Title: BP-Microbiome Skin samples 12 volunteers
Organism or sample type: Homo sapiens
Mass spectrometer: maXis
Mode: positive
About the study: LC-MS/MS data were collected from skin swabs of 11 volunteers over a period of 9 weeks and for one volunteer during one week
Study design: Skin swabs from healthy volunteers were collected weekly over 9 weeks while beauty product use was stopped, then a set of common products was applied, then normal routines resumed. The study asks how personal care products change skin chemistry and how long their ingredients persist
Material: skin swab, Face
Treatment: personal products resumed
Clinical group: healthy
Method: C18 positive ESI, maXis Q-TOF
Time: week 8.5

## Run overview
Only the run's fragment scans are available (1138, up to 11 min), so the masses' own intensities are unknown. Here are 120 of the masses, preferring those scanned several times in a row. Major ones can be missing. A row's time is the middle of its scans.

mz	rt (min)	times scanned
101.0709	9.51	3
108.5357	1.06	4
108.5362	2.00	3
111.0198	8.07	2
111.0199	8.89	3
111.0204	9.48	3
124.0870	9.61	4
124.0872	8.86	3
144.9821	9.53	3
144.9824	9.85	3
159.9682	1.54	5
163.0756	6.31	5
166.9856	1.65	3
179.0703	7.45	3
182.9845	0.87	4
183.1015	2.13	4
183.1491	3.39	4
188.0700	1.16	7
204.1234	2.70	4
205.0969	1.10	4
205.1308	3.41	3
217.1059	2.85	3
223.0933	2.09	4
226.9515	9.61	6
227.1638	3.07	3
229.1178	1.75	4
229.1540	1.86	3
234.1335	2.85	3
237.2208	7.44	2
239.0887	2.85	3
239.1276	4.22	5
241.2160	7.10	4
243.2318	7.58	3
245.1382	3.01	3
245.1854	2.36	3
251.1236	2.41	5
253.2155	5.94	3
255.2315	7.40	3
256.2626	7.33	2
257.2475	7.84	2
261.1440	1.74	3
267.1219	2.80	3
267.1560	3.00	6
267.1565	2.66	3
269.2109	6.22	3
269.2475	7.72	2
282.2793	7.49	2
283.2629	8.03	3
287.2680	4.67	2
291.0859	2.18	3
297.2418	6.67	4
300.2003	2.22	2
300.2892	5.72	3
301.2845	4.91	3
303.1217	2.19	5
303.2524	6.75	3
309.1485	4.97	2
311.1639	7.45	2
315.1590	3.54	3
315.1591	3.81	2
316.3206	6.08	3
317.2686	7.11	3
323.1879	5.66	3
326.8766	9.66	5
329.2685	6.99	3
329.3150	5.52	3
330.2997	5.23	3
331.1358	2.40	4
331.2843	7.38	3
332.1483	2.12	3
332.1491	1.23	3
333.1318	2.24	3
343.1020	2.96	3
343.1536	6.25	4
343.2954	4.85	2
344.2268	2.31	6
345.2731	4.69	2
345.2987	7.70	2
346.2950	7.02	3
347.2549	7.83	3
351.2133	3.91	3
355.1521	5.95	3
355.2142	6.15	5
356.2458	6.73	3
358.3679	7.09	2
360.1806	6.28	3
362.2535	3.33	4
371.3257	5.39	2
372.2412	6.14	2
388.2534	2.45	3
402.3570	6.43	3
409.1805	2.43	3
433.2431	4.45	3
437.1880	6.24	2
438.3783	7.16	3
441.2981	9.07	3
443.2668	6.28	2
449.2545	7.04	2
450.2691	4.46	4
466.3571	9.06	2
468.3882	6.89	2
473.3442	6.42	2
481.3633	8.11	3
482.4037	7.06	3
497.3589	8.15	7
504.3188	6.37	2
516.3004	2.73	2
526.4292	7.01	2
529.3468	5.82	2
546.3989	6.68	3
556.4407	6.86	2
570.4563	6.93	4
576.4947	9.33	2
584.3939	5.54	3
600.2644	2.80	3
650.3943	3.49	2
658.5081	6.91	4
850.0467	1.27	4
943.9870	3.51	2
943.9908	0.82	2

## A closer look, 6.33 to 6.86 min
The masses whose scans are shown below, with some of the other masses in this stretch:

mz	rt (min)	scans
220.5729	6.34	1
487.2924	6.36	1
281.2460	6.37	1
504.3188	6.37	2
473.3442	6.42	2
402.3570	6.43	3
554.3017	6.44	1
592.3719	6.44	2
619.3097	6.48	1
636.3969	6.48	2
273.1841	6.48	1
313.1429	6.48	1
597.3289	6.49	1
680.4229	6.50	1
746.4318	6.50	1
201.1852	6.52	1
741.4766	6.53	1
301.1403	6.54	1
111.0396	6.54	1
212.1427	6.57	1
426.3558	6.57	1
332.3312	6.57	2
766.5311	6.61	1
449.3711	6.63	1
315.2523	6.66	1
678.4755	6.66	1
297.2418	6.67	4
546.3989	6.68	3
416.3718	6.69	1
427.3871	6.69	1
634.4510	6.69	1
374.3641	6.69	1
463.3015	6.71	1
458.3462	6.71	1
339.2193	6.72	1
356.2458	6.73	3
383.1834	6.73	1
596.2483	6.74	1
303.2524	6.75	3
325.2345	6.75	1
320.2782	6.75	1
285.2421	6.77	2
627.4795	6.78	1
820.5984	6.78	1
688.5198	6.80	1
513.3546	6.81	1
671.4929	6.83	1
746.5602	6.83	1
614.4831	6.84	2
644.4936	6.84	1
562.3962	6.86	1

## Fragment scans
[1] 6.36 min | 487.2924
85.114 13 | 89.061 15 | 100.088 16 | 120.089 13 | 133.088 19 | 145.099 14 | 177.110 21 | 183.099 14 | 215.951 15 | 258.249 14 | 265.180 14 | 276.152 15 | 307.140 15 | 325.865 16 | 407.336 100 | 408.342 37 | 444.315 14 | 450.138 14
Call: Tentative composition C22H47O9S+. This ion alone may not settle the call. Some main peaks are unassigned, so the spectrum may be mixed.

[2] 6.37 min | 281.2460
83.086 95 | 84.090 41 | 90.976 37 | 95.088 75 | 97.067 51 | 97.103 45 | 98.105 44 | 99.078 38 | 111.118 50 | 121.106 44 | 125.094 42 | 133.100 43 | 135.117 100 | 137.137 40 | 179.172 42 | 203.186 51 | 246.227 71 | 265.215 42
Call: Tentative composition C18H33O2+. Some main peaks are unassigned, so the spectrum may be mixed.

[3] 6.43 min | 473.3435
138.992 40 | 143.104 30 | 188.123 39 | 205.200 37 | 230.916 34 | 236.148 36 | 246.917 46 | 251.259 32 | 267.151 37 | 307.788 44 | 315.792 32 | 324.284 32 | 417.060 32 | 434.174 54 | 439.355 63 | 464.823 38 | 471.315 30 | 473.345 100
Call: Tentative composition C24H50NaO7+. This ion alone may not settle the call. Some main peaks are unassigned, so the spectrum may be mixed.

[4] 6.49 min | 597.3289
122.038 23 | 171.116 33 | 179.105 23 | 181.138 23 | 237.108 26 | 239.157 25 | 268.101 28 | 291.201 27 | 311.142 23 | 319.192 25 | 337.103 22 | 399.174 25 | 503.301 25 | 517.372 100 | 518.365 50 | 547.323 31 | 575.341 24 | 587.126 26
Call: Ion formula C26H54NaO11S+; adduct and structure open. This scan alone may not settle the call.

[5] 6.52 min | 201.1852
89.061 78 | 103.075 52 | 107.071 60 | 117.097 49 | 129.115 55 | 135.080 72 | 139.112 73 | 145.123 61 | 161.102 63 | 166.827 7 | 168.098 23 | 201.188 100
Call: Mass differences fit C4H8 to 145.123. Low-mass fragments fit 145.123 C8H17O2+. No formula scored well. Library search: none.

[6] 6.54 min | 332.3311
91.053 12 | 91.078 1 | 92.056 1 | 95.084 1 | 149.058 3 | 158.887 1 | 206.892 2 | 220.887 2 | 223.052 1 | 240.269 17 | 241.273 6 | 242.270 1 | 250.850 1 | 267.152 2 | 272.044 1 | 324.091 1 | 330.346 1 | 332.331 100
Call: Tentatively Benzyl-dimethyl-tetradecylammonium, CCCCCCCCCCCCCC[N+](C)(C)Cc1ccccc1 or a related isomer (C23H42N, [M]+). Confidence 0.59. Likely class: Benzene and substituted derivatives.
Annotated peaks:
- 91.053 C7H7+
- 95.084 C7H11+
- 240.269 C16H34N+
- 332.331 precursor

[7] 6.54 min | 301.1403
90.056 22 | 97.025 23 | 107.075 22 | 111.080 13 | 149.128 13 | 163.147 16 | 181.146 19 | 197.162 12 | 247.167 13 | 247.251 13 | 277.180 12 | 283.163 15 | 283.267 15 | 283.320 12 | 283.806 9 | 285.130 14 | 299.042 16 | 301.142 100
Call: Tentative composition C16H22NaO4+. This scan alone may not settle the call. Some main peaks are unassigned, so the spectrum may be mixed.

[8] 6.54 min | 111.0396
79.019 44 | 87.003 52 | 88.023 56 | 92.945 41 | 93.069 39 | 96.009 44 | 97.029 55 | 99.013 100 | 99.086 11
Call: No formula scored well. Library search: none.

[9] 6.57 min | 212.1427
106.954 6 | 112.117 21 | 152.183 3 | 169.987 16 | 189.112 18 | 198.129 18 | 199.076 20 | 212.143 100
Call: Tentative composition C15H18N+. This scan alone may not settle the call.

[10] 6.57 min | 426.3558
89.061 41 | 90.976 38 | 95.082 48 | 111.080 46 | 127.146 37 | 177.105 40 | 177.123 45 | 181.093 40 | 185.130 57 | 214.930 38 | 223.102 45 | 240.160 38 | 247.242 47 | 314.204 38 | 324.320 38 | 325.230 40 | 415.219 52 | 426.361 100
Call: Tentative composition C25H48NO4+. This scan alone may not settle the call. Some main peaks are unassigned, so the spectrum may be mixed.

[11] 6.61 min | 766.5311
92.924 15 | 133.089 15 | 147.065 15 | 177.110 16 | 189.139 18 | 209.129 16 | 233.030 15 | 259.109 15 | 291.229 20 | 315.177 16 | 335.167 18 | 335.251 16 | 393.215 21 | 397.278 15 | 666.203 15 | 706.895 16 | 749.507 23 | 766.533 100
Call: Tentative composition C39H76NO13+. The call may need more than this one scan. Confidence 0.62.
Annotated peaks:
- 147.065 C6H11O4+
- 233.030 C8H9O8+
- 259.109 C19H15O+
- 291.229 C19H31O2+
- 315.177 C16H27O6+
- 397.278 C19H41O8+
- 749.507 C39H73O13+
- 766.533 precursor

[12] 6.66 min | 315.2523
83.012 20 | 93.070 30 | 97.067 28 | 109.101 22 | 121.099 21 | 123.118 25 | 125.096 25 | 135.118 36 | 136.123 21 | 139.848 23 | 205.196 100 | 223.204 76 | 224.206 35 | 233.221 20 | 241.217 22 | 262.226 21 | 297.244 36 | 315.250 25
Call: Probably MG 15:1, C18H34O4, as [M+H]+.

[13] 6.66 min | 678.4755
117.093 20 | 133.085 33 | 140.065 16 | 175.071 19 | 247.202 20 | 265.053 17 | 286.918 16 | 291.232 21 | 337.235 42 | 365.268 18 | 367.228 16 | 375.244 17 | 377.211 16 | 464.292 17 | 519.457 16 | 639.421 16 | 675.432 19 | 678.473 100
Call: Tentative composition C35H68NO11+. This scan alone may not settle the call.

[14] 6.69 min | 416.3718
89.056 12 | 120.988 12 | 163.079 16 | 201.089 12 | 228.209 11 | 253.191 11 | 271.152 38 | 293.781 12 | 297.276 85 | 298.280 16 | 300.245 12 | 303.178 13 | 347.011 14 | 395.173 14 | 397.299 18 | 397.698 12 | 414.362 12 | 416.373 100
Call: Tentative composition C24H50NO4+. This scan alone may not settle the call. Some main peaks are unassigned, so the spectrum may be mixed.

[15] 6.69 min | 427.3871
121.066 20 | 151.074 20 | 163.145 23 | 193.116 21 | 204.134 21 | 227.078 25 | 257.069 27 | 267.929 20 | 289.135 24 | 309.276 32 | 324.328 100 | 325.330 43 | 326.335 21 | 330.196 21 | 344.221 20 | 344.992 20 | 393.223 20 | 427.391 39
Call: Ion formula C25H51N2O3+; adduct and structure open. This scan alone may not settle the call. Some main peaks are unassigned, so the spectrum may be mixed.

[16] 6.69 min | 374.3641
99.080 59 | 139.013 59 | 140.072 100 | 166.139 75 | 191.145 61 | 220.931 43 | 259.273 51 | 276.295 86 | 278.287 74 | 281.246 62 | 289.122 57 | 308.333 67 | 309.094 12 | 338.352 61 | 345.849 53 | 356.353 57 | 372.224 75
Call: Mass differences fit H2O to 356.353. Low-mass fragments fit 140.072 C7H10NO2+, 139.013 C5H3N2O3+. No formula scored well. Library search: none.

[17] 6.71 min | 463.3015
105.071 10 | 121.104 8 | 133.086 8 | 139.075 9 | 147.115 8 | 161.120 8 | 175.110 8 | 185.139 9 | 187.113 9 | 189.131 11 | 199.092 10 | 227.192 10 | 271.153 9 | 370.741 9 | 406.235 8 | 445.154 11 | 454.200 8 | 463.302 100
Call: Tentative composition C25H44NaO6+. This ion alone may not settle the call.

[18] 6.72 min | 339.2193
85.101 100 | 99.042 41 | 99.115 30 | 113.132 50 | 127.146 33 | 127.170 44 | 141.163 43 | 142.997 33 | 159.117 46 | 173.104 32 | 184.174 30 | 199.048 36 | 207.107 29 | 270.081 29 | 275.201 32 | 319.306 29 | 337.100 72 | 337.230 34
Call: Mass differences fit CH2O2 + H2O to 275.201. Low-mass fragments fit 159.117 C12H15+, 142.997 C5H3O5+, 141.163 C10H21+, 113.132 C8H17+, 85.101 C6H13+. No formula scored well. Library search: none.

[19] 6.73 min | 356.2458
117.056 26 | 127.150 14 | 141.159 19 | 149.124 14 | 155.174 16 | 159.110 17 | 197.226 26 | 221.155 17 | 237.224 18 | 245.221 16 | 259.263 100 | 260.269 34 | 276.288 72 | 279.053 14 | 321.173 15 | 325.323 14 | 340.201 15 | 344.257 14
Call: Tentative composition C19H34NO5+. This scan alone may not settle the call. Some main peaks are unassigned, so the spectrum may be mixed.

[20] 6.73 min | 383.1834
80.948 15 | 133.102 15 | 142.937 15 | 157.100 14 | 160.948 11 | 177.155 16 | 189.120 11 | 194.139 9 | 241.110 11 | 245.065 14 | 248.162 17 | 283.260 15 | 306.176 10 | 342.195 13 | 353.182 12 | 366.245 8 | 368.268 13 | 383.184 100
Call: Tentative composition C21H28NaO5+. This scan alone may not settle the call.

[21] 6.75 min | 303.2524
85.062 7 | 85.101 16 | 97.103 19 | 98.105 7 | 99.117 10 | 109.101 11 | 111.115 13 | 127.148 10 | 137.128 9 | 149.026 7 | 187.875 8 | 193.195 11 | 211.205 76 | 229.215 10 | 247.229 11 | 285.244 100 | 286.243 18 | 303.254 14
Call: C17H34O4, [M+H]+: MG 14:0 or an isomer (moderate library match). Class: monoacylglycerol.
Annotated peaks:
- 85.101 C6H13+
- 99.117 C7H15+
- 109.101 C8H13+
- 111.115 C8H15+
- 193.195 C14H25+
- 211.205 C14H27O+
- 229.215 C14H29O2+
- 285.244 C17H33O3+
- 303.254 precursor

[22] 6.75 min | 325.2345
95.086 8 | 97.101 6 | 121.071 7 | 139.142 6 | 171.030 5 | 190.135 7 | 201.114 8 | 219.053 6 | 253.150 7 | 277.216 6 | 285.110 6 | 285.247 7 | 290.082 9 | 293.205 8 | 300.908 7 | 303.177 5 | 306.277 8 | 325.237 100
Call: Appears at about the same time as scan 21, and the two masses fit one molecule, C17H34O4, as [M+H]+ there and [M+Na]+ here. So this ion is probably C17H34NaO4+.

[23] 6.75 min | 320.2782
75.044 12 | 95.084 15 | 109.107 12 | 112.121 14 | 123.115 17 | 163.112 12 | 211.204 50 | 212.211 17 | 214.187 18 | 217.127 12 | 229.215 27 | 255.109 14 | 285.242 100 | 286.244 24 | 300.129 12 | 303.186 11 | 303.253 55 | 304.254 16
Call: Comes out with scan 21, and together they fit one molecule, C17H34O4, as [M+H]+ there and [M+NH4]+ here. Tentatively the lipid MG 14:0 (C17H34O4, [M+NH4]+). Confidence 0.58.
Annotated peaks:
- 75.044 C3H7O2+
- 95.084 C7H11+
- 163.112 C11H15O+
- 211.204 C14H27O+
- 229.215 C14H29O2+
- 285.242 C17H33O3+
- 303.253 C17H35O4+

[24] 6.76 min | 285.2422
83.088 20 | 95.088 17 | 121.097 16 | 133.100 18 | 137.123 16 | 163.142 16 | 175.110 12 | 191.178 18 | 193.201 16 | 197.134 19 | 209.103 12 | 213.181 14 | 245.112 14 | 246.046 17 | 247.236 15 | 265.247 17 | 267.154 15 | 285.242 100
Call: Tentative composition C17H33O3+. This ion alone may not settle the call. Some main peaks are unassigned, so the spectrum may be mixed.

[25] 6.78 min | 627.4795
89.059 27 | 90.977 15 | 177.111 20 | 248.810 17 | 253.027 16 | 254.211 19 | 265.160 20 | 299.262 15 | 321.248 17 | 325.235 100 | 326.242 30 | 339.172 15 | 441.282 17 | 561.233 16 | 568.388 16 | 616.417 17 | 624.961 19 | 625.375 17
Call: Comes out with scan 21, and the two masses fit one molecule, C17H34O4, as [M+H]+ there and [2M+Na]+ here. The ion is then C34H68NaO8+.

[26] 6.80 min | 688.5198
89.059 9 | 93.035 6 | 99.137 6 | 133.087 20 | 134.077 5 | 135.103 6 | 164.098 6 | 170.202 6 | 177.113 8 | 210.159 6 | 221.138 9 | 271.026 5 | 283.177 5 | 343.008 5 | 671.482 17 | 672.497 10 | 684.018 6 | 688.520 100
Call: Tentative composition C34H74NO12+.

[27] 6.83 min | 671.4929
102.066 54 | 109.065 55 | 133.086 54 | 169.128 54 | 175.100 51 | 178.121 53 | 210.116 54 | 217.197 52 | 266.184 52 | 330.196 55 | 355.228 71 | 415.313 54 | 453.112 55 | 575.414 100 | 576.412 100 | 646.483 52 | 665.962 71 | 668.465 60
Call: Tentative composition C34H71O12+. This scan alone may not settle the call.

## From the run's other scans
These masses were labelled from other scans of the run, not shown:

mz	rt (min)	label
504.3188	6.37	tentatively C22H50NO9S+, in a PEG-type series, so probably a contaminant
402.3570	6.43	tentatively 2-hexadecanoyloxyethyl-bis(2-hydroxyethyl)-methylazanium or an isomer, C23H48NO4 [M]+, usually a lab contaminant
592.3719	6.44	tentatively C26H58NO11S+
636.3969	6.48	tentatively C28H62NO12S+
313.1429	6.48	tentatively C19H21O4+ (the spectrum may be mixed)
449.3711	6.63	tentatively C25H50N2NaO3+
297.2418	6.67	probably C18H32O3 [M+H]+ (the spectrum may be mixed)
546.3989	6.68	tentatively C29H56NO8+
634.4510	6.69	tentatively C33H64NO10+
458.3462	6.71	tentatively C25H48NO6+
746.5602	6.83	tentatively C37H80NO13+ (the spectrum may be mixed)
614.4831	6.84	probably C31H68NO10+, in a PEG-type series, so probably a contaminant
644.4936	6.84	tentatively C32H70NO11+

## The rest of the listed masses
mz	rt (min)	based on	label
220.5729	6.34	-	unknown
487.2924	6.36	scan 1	tentatively C22H47O9S+ (the spectrum may be mixed), in a PEG-type series, so probably a contaminant
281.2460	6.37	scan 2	tentatively C18H33O2+ (the spectrum may be mixed)
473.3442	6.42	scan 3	tentatively C24H50NaO7+ (the spectrum may be mixed)
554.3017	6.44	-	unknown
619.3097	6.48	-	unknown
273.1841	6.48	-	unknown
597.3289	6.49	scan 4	probably C26H54NaO11S+
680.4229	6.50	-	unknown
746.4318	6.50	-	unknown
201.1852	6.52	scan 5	unknown
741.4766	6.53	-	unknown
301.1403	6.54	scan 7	tentatively C16H22NaO4+ (the spectrum may be mixed)
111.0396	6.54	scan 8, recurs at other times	unknown (perhaps background, or a peak's tail)
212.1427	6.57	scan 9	tentatively C15H18N+
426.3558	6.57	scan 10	tentatively C25H48NO4+ (the spectrum may be mixed)
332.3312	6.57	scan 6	tentatively Benzyl-dimethyl-tetradecylammonium or an isomer, C23H42N [M]+, usually a lab contaminant
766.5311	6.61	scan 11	tentatively C39H76NO13+
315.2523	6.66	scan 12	likely MG 15:1, C18H34O4 [M+H]+
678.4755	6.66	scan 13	tentatively C35H68NO11+
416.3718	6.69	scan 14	tentatively C24H50NO4+ (the spectrum may be mixed)
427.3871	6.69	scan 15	probably C25H51N2O3+ (the spectrum may be mixed)
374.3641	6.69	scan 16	unknown
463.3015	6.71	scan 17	tentatively C25H44NaO6+
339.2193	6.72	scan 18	unknown
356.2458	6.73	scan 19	tentatively C19H34NO5+ (the spectrum may be mixed)
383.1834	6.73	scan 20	tentatively C21H28NaO5+
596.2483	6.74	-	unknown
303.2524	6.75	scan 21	tentatively MG 14:0 or an isomer, C17H34O4 [M+H]+
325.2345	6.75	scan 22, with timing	probably [M+Na]+ of the molecule that gives 303.2524 (tentatively MG 14:0 or an isomer)
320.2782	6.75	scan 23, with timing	probably [M+NH4]+ of the molecule that gives 303.2524 (tentatively MG 14:0 or an isomer)
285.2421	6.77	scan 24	tentatively C17H33O3+ (the spectrum may be mixed)
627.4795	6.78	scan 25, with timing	probably [2M+Na]+ of the molecule that gives 303.2524 (tentatively MG 14:0 or an isomer)
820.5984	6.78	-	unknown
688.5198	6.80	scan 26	tentatively C34H74NO12+
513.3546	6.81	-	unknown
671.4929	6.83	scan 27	tentatively C34H71O12+
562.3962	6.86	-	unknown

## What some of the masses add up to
- At 6.75 min, 4 masses probably come from one molecule, tentatively MG 14:0 or an isomer (C17H34O4): 303.2524 [M+H]+, 325.2345 [M+Na]+, 320.2782 [M+NH4]+ and 627.4795 [2M+Na]+.